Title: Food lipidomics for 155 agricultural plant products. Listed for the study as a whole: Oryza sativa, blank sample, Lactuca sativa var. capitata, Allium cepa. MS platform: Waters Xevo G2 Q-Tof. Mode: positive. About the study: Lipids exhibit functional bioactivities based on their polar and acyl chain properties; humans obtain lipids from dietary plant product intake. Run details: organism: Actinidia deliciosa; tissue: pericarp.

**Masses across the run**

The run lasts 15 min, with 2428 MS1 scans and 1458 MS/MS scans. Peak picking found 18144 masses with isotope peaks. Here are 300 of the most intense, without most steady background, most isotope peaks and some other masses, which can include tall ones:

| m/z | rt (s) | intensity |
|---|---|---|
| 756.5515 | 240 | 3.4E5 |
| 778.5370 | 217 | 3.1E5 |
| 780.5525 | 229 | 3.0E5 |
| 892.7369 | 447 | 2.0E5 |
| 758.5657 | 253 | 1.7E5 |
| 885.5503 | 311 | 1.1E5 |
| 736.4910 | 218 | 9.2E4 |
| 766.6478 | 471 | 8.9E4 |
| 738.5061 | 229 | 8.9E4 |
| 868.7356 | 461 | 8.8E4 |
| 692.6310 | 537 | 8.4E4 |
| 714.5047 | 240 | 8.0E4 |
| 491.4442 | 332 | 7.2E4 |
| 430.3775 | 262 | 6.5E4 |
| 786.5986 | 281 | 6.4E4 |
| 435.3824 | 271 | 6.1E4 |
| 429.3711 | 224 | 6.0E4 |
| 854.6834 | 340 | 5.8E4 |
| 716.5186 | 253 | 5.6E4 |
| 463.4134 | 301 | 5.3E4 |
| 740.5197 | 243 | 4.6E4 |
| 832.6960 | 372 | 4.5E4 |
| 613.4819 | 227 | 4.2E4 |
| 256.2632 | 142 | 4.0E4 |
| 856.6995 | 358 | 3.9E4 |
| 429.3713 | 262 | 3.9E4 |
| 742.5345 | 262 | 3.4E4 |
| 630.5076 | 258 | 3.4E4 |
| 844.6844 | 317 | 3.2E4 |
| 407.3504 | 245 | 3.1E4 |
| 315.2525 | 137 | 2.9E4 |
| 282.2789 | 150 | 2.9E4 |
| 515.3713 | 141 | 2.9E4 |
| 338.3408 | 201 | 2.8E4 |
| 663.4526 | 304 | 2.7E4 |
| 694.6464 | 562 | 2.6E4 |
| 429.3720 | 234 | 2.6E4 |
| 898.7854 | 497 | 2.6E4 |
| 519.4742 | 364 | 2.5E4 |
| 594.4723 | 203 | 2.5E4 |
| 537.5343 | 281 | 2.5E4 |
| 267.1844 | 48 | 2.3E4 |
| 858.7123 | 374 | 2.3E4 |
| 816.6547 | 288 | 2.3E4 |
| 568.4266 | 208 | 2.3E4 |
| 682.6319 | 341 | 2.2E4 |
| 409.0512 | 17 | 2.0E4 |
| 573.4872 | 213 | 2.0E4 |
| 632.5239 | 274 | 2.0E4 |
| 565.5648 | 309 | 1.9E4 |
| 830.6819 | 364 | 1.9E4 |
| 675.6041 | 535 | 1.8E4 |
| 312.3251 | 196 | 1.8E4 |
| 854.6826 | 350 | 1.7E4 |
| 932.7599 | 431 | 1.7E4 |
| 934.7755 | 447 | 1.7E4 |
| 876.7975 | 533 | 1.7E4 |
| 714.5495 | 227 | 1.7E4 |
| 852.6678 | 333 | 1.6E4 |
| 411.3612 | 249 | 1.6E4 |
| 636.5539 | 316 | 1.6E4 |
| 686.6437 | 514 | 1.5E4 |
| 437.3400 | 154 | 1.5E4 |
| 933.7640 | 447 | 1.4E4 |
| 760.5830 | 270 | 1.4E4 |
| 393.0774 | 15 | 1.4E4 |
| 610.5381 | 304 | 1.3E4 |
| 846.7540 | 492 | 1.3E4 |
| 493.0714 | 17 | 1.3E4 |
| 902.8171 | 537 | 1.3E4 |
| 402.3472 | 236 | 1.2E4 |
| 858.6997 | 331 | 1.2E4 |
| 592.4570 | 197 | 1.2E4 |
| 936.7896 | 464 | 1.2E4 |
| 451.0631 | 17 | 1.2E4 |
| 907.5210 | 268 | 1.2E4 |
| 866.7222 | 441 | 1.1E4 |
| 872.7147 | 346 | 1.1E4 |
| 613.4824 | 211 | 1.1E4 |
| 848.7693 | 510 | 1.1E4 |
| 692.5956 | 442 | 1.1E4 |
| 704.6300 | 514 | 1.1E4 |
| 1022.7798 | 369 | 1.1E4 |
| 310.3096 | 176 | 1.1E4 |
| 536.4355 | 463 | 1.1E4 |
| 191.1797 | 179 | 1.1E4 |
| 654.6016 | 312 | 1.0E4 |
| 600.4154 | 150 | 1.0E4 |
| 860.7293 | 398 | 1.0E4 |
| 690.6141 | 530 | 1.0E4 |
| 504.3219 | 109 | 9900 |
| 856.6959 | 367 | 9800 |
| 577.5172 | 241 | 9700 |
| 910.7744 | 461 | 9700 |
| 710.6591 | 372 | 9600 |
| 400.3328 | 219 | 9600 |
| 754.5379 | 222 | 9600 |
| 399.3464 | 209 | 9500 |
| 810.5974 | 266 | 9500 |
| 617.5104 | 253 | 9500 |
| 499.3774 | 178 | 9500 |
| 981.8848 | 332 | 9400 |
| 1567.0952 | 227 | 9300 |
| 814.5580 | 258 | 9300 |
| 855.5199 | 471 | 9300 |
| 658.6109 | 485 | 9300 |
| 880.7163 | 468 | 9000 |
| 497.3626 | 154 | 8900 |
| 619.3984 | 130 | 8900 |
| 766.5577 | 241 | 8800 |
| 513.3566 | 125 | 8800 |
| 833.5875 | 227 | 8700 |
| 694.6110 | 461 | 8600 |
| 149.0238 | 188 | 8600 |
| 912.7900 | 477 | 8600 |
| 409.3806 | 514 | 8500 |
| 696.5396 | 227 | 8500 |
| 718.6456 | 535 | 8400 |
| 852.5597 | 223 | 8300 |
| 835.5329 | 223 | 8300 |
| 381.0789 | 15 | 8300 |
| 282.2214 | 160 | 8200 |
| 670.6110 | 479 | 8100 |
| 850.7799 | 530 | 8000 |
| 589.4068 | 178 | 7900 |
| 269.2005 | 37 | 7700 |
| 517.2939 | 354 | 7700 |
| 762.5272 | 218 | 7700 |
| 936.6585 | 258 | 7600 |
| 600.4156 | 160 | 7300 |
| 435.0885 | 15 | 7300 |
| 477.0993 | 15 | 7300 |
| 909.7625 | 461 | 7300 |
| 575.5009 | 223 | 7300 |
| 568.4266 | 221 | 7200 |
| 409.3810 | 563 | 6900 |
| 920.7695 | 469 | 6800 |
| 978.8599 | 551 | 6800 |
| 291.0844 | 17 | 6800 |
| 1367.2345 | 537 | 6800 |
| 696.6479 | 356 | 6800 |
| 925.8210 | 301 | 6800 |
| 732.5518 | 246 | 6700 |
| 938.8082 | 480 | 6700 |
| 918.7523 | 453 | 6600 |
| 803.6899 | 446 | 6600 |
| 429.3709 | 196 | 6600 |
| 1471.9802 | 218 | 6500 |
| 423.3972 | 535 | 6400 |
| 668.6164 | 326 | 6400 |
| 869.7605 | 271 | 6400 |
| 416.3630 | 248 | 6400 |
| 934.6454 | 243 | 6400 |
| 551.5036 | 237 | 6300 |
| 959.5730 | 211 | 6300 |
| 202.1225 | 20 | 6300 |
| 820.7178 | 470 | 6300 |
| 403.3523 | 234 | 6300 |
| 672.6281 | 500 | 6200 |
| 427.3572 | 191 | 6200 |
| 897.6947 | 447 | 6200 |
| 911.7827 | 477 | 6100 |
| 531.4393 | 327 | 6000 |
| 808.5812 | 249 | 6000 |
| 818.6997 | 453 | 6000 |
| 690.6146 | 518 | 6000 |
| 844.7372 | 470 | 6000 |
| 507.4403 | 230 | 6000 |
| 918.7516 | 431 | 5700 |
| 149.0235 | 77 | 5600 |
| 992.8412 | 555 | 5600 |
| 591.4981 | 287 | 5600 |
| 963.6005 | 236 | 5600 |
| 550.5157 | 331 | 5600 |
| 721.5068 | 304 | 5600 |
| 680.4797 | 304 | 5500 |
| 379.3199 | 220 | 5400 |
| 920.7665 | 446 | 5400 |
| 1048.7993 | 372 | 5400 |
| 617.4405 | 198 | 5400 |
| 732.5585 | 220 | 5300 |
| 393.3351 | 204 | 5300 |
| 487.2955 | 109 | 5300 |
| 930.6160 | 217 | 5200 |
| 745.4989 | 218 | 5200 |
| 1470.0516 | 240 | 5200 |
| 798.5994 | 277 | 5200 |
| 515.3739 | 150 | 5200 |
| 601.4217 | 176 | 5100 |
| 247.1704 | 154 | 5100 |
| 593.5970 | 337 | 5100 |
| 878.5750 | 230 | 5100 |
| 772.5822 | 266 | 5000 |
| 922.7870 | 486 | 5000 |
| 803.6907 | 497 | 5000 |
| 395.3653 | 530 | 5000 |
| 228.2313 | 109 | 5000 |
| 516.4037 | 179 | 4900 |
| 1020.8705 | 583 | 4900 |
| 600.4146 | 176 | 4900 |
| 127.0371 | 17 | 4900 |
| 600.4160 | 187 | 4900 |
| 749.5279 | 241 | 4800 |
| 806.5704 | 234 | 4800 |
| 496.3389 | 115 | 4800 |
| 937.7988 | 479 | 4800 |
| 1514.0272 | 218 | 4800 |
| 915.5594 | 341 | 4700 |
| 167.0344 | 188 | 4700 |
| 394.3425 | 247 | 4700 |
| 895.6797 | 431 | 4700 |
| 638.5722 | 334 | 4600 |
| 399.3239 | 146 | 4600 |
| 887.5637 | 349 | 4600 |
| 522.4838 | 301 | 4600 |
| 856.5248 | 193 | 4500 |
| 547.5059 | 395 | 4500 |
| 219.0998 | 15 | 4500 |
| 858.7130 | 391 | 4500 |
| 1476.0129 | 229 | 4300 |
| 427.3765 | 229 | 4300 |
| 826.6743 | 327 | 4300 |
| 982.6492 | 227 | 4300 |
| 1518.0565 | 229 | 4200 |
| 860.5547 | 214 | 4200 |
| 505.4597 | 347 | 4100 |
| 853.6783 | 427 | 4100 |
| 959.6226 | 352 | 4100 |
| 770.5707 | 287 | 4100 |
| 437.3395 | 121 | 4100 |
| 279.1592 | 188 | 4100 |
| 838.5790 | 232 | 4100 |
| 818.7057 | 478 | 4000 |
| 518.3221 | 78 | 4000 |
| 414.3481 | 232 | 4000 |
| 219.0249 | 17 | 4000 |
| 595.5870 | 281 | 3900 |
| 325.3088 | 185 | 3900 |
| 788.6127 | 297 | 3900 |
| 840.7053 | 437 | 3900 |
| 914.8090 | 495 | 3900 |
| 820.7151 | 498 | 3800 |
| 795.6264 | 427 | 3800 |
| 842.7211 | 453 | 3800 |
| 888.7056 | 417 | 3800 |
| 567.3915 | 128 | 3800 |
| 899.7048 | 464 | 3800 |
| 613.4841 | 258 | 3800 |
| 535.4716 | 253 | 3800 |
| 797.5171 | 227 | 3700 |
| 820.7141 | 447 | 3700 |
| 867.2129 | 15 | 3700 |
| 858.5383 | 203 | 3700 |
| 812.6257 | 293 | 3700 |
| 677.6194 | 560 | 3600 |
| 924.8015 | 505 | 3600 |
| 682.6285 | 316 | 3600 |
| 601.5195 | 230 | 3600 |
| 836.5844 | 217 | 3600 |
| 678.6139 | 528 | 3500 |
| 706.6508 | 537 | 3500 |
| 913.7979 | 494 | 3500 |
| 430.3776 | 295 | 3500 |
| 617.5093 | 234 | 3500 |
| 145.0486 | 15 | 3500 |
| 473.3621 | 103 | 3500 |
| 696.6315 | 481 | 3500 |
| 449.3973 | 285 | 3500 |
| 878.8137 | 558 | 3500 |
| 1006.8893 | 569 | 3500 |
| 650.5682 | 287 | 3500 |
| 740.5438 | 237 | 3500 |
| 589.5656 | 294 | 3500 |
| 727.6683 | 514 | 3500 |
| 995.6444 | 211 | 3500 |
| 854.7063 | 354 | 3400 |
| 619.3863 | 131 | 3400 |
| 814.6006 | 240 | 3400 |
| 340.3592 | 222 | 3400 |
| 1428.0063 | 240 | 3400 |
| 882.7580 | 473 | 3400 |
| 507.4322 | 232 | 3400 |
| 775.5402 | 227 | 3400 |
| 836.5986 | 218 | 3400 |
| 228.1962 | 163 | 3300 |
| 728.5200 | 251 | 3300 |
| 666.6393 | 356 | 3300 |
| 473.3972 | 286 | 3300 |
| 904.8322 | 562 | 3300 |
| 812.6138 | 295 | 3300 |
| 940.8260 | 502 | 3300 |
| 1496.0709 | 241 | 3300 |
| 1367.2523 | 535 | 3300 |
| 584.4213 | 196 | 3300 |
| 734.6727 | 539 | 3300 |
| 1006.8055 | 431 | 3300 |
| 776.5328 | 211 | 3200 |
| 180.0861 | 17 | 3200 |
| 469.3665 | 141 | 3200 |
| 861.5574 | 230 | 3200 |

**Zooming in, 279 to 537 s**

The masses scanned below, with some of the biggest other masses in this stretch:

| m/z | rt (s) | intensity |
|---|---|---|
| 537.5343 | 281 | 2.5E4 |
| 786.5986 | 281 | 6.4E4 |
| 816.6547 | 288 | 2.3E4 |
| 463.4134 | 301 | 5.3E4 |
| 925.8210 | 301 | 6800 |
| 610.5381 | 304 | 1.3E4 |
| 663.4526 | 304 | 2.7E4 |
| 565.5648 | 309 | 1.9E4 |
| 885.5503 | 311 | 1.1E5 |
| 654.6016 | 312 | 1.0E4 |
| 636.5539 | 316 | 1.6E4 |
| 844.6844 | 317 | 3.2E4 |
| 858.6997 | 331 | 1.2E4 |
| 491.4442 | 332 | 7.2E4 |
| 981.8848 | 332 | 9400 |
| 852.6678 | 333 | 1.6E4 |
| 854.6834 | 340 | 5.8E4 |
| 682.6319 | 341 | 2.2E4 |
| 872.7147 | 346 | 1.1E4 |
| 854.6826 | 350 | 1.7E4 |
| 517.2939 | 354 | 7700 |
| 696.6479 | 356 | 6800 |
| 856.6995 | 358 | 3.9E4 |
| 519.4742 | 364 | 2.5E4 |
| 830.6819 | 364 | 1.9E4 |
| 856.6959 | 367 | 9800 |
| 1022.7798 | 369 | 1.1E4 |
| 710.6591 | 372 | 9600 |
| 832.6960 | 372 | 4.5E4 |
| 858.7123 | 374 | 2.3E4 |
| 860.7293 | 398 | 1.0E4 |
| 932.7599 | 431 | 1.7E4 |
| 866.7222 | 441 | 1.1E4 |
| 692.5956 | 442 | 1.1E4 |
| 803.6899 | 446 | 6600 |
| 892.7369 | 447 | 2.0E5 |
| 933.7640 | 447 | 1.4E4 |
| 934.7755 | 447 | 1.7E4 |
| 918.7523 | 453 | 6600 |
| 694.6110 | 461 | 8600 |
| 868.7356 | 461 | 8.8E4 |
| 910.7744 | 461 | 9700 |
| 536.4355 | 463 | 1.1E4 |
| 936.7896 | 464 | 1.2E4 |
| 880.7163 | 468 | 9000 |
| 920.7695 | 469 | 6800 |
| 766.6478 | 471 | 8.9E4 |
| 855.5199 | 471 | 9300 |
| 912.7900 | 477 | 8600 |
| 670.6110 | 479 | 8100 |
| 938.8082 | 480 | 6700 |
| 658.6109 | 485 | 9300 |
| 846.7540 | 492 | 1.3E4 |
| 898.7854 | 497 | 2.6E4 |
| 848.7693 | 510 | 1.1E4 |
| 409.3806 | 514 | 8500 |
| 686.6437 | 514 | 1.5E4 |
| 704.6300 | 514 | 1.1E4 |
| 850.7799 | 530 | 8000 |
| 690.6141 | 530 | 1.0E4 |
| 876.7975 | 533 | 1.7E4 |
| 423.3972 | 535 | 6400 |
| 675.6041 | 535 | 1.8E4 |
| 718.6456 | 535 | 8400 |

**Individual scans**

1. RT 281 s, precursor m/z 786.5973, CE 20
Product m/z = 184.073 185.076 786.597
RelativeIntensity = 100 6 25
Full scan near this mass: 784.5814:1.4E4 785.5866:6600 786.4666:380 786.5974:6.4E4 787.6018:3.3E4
The ion is C44H85NO8P+. Class: Glycerophospholipids. This scan alone may not settle the call.
Peaks: 184.073 C5H15NO4P+; 786.597 precursor

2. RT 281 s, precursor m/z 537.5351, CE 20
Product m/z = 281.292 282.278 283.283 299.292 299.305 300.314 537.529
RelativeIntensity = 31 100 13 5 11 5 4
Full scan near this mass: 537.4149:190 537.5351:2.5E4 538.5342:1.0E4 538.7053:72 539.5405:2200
[M+H]+ of C34H68N2O2; a weak lead is N-[2-(hexadecanoylamino)ethyl]hexadecanamide, CCCCCCCCCCCCCCCC(=O)NCCNC(=O)CCCCCCCCCCCCCCC or something close to it. Class: Fatty Acyls.
Peaks: 282.278 C18H36NO+; 299.292 C19H39O2+; 299.305 C18H39N2O+

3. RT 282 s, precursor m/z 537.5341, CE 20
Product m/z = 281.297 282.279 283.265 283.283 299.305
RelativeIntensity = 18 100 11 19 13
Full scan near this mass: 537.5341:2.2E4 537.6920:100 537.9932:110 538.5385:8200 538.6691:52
[M+H]+ of C34H68N2O2; a weak lead is N-[2-(hexadecanoylamino)ethyl]hexadecanamide, CCCCCCCCCCCCCCCC(=O)NCCNC(=O)CCCCCCCCCCCCCCC or something close to it. Class: Fatty Acyls.
Peaks: 281.297 C18H37N2+; 282.279 C18H36NO+; 283.265 C18H35O2+; 299.305 C18H39N2O+

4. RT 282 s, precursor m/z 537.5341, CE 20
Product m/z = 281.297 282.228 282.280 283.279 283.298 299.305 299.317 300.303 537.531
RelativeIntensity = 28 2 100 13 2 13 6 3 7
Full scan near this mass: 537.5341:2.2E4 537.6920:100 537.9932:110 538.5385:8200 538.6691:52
[M+H]+ of C34H68N2O2; a weak lead is N-[2-(hexadecanoylamino)ethyl]hexadecanamide, CCCCCCCCCCCCCCCC(=O)NCCNC(=O)CCCCCCCCCCCCCCC or something close to it. Class: Fatty Acyls.
Peaks: 281.297 C18H37N2+; 282.280 C18H36NO+; 299.305 C18H39N2O+; 537.531 precursor

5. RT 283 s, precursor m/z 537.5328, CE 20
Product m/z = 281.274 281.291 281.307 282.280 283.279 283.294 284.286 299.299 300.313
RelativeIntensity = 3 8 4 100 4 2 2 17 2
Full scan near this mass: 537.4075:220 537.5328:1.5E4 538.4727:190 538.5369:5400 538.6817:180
[M+H]+ of C34H68N2O2; a weak lead is N-[2-(hexadecanoylamino)ethyl]hexadecanamide, CCCCCCCCCCCCCCCC(=O)NCCNC(=O)CCCCCCCCCCCCCCC or something close to it. Class: Fatty Acyls.
Peaks: 282.280 C18H36NO+

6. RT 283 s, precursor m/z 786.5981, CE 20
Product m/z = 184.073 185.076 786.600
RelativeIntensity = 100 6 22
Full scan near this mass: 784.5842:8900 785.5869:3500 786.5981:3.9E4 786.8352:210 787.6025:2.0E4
The ion is C44H85NO8P+. Class: Glycerophospholipids. This scan alone may not settle the call.
Peaks: 184.073 C5H15NO4P+; 786.600 precursor

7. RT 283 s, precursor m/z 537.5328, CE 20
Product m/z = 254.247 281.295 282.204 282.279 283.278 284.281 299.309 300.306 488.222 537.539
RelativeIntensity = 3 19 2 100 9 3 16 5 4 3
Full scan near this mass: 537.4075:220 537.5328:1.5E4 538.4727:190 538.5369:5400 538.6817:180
[M+H]+ of C34H68N2O2; a weak lead is N-[2-(hexadecanoylamino)ethyl]hexadecanamide, CCCCCCCCCCCCCCCC(=O)NCCNC(=O)CCCCCCCCCCCCCCC or something close to it. Class: Fatty Acyls.
Peaks: 281.295 C18H37N2+; 282.279 C18H36NO+; 299.309 C18H39N2O+; 537.539 precursor

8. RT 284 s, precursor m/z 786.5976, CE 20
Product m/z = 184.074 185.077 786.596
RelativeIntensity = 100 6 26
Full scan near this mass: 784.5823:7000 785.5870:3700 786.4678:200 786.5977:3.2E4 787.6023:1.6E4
Best ion formula, uncertain: C44H85NO8P+. Class: Glycerophospholipids.
Peaks: 184.074 C5H15NO4P+; 786.596 precursor

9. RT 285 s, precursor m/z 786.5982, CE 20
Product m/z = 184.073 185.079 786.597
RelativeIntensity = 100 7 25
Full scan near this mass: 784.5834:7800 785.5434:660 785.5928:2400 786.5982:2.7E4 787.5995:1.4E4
The ion is C44H85NO8P+. Class: Glycerophospholipids. This scan alone may not settle the call.
Peaks: 184.073 C5H15NO4P+; 786.597 precursor

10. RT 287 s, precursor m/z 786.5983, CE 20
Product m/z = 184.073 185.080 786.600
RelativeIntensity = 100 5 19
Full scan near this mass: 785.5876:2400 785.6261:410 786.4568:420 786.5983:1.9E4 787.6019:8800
Best ion formula, uncertain: C44H85NO8P+. Class: Glycerophospholipids.
Peaks: 184.073 C5H15NO4P+; 185.080 C9H13O4+; 786.600 precursor

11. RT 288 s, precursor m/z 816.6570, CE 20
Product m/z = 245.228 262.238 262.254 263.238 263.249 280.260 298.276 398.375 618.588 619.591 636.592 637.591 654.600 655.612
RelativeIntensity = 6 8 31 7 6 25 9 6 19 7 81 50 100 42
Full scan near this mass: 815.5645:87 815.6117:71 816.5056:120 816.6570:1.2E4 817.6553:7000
A weak lead: HexCer 40:1;O4, C46H89NO10, [M+H]+.
Peaks: 245.228 C18H29+; 262.238 C14H32NO3+; 262.254 C18H32N+; 263.238 C18H31O+; 298.276 C18H36NO2+; 618.588 C40H76NO3+; 636.592 C40H78NO4+; 637.591 C44H77O2+; 654.600 C40H80NO5+

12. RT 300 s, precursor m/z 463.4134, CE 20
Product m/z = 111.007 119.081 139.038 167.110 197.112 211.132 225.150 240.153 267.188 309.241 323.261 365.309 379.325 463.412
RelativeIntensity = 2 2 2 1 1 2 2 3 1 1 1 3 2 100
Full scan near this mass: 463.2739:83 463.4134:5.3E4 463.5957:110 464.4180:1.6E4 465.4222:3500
No formula scored well. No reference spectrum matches.

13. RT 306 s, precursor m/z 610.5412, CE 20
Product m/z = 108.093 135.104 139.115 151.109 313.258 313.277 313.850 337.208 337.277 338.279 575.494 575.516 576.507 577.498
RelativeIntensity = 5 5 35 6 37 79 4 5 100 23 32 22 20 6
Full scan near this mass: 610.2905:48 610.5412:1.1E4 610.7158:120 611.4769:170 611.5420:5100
Best ion formula, uncertain: C37H72NO5+. Class: Glycerolipids.
Peaks: 337.277 C21H37O3+

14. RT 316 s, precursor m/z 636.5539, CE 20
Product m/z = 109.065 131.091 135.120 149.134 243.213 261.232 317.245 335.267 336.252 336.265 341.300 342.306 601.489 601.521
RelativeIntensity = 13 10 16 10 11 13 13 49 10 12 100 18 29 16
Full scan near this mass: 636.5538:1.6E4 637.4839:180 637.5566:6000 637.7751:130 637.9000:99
The ion is C39H74NO5+. Much of the strong signal is not assigned to this ion.

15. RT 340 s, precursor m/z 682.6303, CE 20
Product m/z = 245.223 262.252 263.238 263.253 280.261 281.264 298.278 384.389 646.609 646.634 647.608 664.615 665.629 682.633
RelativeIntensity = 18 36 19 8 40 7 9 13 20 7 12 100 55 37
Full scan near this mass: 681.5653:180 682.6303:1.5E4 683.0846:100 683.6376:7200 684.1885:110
The ion is C42H84NO5+. This scan alone may not settle the call.
Peaks: 262.252 C18H32N+; 263.238 C18H31O+; 280.261 C18H34NO+; 646.609 C42H80NO3+; 682.633 precursor

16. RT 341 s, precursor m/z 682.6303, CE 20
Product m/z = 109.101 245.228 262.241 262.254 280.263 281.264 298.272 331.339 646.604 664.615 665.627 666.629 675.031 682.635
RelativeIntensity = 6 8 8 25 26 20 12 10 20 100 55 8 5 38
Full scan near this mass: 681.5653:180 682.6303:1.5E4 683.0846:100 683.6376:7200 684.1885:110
The ion is C42H84NO5+.

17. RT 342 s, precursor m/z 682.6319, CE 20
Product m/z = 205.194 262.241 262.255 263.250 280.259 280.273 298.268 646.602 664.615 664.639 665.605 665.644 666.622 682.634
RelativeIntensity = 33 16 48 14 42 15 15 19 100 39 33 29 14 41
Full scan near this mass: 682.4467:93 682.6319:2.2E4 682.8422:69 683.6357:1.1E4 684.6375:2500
Best ion formula, uncertain: C42H84NO5+.

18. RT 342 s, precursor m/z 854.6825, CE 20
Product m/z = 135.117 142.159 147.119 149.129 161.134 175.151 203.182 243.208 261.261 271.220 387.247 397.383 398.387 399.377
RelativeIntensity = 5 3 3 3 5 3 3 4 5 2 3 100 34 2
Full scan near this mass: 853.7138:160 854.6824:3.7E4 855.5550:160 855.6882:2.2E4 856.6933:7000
Ion C53H92NO7+, likely [M+NH4]+ of C53H88O7; structure open. Class: Steroids and steroid derivatives. This scan alone may not settle the call.
Peaks: 135.117 C10H15+; 161.134 C12H17+; 397.383 C29H49+
Ranked candidates for C53H88O7 [M+NH4]+: CCC=CCC=CCC=CCCCCCCCC(=O)OCC1OC(OC2CCC3(C)C(=CCC4C3CCC3(C)C(C(C)CCC(CC)C(C)C)CCC43)C2)C(O)C(O)C1O 0.26; CCCCCCC=CCC=CCCCCCCCC(=O)OCC1OC(OC2CCC3(C)C(=CCC4C3CCC3(C)C(C(C)C=CC(C)C(C)C)CCC43)C2)C(O)C(O)C1O 0.04; something else 0.70

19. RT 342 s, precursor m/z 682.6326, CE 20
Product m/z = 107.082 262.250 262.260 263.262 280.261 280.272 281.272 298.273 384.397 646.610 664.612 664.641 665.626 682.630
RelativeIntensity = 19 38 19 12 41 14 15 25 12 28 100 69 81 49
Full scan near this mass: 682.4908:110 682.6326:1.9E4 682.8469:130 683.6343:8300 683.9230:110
Best ion formula, uncertain: C42H84NO5+. This scan alone may not settle the call.
Peaks: 262.250 C18H32N+; 280.261 C18H34NO+; 298.273 C18H36NO2+; 646.610 C42H80NO3+; 682.630 precursor

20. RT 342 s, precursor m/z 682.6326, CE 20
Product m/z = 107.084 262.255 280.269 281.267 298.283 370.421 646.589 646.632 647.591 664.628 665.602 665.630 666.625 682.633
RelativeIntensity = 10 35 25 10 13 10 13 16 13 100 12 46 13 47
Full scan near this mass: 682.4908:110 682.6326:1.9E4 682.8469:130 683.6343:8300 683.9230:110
Ion C42H84NO5+, likely [M+H]+ of C42H83NO5; structure open. Class: Sphingolipids.
Peaks: 107.084 C8H11+; 262.255 C18H32N+; 647.591 C42H79O4+; 664.628 C42H82NO4+; 665.602 C42H81O5+; 682.633 precursor

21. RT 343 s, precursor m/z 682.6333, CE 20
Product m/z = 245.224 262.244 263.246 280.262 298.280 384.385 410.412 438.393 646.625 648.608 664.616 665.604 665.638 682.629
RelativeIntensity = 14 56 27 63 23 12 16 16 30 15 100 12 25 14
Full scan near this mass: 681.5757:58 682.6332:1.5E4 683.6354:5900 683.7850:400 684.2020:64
Best ion formula, uncertain: C42H84NO5+.

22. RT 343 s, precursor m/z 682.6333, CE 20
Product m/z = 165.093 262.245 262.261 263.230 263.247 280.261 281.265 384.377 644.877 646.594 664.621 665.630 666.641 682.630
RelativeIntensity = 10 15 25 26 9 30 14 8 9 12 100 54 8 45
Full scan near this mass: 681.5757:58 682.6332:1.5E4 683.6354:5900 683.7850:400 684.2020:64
Ion C42H84NO5+, likely [M+H]+ of C42H83NO5; structure open. Class: Sphingolipids.
Peaks: 280.261 C18H34NO+; 664.621 C42H82NO4+; 682.630 precursor

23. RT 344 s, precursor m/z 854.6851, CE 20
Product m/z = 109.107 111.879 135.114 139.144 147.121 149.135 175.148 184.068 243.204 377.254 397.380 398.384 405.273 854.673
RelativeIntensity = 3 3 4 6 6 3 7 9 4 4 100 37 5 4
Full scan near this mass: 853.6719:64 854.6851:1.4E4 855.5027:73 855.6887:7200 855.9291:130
[M+NH4]+ of C53H88O7: CCC=CCC=CCC=CCCCCCCCC(=O)OCC1OC(OC2CCC3(C)C(=CCC4C3CCC3(C)C(C(C)CCC(CC)C(C)C)CCC43)C2)C(O)C(O)C1O, or an isomer much like it. Class: Steroids and steroid derivatives. This scan alone may not settle the call.
Peaks: 175.148 C13H19+; 397.380 C29H49+
Ranked candidates for C53H88O7 [M+NH4]+: CCC=CCC=CCC=CCCCCCCCC(=O)OCC1OC(OC2CCC3(C)C(=CCC4C3CCC3(C)C(C(C)CCC(CC)C(C)C)CCC43)C2)C(O)C(O)C1O 0.24; something else 0.76

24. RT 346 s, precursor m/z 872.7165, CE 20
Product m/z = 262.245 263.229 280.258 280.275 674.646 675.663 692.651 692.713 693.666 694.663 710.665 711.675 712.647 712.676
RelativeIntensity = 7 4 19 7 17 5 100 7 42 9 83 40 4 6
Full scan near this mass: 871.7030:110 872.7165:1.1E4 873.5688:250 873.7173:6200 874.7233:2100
Ion C50H98NO10+, likely [M+H]+ of C50H97NO10; structure open. Class: Sphingolipids.
Peaks: 674.646 C44H84NO3+; 675.663 C45H87O3+; 692.651 C44H86NO4+; 692.713 C49H90N+; 710.665 C44H88NO5+; 712.647 C43H86NO6+

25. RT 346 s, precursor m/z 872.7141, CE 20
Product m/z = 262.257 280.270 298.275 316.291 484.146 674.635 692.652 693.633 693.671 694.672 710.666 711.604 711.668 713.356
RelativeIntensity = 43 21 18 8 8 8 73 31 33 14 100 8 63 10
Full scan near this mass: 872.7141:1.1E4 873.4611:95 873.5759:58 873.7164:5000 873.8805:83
A weak lead: HexCer 44:1;O4, C50H97NO10, [M+H]+.
Peaks: 298.275 C18H36NO2+; 674.635 C40H84NO6+; 692.652 C44H86NO4+; 693.633 C44H85O5+; 693.671 C45H89O4+; 710.666 C44H88NO5+; 711.668 C48H87O3+

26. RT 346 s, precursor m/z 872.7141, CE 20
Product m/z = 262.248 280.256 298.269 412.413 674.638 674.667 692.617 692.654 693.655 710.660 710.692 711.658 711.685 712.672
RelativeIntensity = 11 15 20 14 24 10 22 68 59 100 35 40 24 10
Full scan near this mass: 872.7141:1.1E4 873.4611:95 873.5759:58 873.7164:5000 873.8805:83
Ion C50H98NO10+, likely [M+H]+ of C50H97NO10; structure open. Class: Sphingolipids.
Peaks: 412.413 C26H54NO2+; 674.667 C48H84N+; 692.617 C43H82NO5+; 692.654 C44H86NO4+; 693.655 C48H85O2+; 710.660 C44H88NO5+; 711.658 C48H87O3+; 711.685 C45H91O5+

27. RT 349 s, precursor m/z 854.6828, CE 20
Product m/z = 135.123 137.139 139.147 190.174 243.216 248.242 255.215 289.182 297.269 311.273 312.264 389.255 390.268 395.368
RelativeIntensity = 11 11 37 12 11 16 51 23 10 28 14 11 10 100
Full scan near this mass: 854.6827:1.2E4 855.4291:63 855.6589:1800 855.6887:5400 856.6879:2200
Ion C53H92NO7+, likely [M+NH4]+ of C53H88O7; structure open. Class: Steroids and steroid derivatives. This scan alone may not settle the call.
Peaks: 139.147 C10H19+; 289.182 C18H25O3+; 311.273 C23H35+; 389.255 C20H37O7+; 390.268 C23H36NO4+; 395.368 C29H47+
Ranked candidates for C53H88O7 [M+NH4]+: C=C(C)C(CC)CCC(C)C1CCC2C3CC=C4CC(OC5OC(COC(=O)CCCCCCCC=CCC=CCCCCC)C(O)C(O)C5O)CCC4(C)C3CCC12C 0.08; CCCCCCC=CCC=CCCCCCCCC(=O)OCC1OC(OC2CCC3(C)C(=CCC4C3CCC3(C)C(C(C)C=CC(C)C(C)C)CCC43)C2)C(O)C(O)C1O 0.05; something else 0.87

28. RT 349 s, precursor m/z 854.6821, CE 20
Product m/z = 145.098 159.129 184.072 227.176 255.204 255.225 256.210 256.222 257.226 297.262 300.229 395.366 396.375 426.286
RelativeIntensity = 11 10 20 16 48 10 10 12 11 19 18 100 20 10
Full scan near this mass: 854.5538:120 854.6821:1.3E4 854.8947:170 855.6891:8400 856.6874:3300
Ion C53H92NO7+, likely [M+NH4]+ of C53H88O7; structure open. Class: Steroids and steroid derivatives.
Peaks: 257.226 C19H29+; 395.366 C29H47+; 426.286 C23H40NO6+

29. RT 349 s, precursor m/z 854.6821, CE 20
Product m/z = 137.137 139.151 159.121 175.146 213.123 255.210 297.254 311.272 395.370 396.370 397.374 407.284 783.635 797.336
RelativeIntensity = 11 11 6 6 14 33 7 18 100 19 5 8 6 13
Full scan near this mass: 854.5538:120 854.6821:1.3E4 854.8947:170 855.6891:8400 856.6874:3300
Ion C53H92NO7+, likely [M+NH4]+ of C53H88O7; structure open. Class: Steroids and steroid derivatives.
Peaks: 255.210 C19H27+; 311.272 C23H35+; 395.370 C29H47+
Ranked candidates for C53H88O7 [M+NH4]+: C=C(C)C(CC)CCC(C)C1CCC2C3CC=C4CC(OC5OC(COC(=O)CCCCCCCC=CCC=CCCCCC)C(O)C(O)C5O)CCC4(C)C3CCC12C 0.10; CCCCCCC=CCC=CCCCCCCCC(=O)OCC1OC(OC2CCC3(C)C(=CCC4C3CCC3(C)C(C(C)C=CC(C)C(C)C)CCC43)C2)C(O)C(O)C1O 0.06; something else 0.84

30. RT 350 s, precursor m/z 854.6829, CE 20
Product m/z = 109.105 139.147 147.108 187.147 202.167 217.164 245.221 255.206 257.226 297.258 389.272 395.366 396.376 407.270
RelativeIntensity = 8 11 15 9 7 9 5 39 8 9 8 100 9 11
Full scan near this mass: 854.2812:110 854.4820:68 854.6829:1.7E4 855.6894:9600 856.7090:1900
[M+NH4]+ of C53H88O7; probably CCCCCC=CCC=CCCCCCCCC(=O)OCC1OC(OC2CCC3(C)C(=CCC4C3CCC3(C)C(C(C)C=CC(CC)C(C)C)CCC43)C2)C(O)C(O)C1O or a near isomer. Class: Steroids and steroid derivatives.
Peaks: 139.147 C10H19+; 187.147 C14H19+; 257.226 C19H29+; 297.258 C22H33+; 395.366 C29H47+; 407.270 C31H35+

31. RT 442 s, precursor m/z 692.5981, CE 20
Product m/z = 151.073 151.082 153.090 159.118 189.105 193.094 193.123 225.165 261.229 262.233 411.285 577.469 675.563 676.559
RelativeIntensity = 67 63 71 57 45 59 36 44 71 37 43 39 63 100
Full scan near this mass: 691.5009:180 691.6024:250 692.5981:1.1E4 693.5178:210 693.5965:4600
No formula scored well. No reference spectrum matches.

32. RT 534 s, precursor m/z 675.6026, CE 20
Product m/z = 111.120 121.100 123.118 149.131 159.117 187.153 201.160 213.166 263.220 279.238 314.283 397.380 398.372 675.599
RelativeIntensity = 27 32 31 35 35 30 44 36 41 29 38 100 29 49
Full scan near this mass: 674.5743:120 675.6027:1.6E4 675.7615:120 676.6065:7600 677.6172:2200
The ion is C47H79O2+. Another ion of the same compound would help confirm this.

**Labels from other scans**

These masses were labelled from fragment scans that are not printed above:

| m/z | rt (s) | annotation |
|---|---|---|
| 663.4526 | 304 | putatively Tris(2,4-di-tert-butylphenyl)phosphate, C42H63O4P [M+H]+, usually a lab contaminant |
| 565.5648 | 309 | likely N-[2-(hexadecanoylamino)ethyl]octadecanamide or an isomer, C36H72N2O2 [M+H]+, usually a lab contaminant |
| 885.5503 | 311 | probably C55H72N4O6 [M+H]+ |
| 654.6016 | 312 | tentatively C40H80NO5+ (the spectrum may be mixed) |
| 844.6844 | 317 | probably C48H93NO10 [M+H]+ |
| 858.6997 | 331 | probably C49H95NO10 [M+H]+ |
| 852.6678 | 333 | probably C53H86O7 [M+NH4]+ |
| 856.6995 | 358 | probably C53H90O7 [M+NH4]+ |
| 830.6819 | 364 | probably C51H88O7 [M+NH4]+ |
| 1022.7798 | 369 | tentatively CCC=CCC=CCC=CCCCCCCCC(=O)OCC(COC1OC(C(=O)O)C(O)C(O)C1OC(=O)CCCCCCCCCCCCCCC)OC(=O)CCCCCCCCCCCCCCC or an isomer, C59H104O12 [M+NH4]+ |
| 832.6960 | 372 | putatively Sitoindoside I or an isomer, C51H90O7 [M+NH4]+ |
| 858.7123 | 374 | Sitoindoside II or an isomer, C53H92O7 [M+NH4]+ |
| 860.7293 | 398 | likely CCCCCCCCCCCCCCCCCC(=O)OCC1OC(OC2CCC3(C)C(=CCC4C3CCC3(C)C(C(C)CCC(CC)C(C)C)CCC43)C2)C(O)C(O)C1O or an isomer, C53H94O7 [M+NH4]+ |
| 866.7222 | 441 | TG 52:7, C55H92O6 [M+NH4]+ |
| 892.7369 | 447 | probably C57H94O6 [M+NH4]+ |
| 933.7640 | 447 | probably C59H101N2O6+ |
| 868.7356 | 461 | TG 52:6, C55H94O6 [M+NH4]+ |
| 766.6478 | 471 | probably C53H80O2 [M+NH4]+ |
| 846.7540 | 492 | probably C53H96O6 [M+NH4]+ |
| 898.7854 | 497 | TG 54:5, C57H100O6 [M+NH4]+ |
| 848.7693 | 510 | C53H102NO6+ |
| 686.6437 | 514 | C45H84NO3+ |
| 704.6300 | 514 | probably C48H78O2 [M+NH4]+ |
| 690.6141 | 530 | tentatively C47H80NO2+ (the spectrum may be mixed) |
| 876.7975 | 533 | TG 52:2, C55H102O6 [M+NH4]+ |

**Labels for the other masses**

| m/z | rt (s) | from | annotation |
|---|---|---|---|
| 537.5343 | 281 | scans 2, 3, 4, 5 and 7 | tentatively N-[2-(hexadecanoylamino)ethyl]hexadecanamide or an isomer, C34H68N2O2 [M+H]+, usually a lab contaminant |
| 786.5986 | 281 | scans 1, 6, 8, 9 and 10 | probably C44H85NO8P+ |
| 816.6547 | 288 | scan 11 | tentatively HexCer 40:1;O4, C46H89NO10 [M+H]+ |
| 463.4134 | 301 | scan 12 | unknown |
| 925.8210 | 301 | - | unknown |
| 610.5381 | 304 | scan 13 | tentatively C37H72NO5+ |
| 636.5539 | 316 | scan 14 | probably C39H74NO5+ (the spectrum may be mixed) |
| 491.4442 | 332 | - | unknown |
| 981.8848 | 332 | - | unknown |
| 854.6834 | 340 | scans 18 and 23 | likely CCC=CCC=CCC=CCCCCCCCC(=O)OCC1OC(OC2CCC3(C)C(=CCC4C3CCC3(C)C(C(C)CCC(CC)C(C)C)CCC43)C2)C(O)C(O)C1O or an isomer, C53H88O7 [M+NH4]+ |
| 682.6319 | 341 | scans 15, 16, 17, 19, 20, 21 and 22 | probably C42H83NO5 [M+H]+ |
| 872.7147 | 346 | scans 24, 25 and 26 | tentatively HexCer 44:1;O4, C50H97NO10 [M+H]+ |
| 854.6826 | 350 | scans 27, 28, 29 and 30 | likely CCCCCC=CCC=CCCCCCCCC(=O)OCC1OC(OC2CCC3(C)C(=CCC4C3CCC3(C)C(C(C)C=CC(CC)C(C)C)CCC43)C2)C(O)C(O)C1O or an isomer, C53H88O7 [M+NH4]+ |
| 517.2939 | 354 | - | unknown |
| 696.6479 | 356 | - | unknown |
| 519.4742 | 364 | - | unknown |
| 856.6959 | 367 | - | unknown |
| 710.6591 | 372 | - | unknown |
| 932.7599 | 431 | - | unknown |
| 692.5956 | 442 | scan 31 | unknown |
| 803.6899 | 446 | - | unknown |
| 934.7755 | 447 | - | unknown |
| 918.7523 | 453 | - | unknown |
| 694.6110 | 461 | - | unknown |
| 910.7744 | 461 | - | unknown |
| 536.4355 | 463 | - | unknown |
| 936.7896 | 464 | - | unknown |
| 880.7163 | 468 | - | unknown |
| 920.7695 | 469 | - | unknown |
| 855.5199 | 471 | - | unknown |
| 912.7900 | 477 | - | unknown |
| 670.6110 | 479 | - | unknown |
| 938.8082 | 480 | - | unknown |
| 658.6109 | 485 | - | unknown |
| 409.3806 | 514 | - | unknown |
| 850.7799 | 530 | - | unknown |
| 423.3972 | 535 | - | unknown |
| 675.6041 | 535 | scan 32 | probably C47H79O2+ |
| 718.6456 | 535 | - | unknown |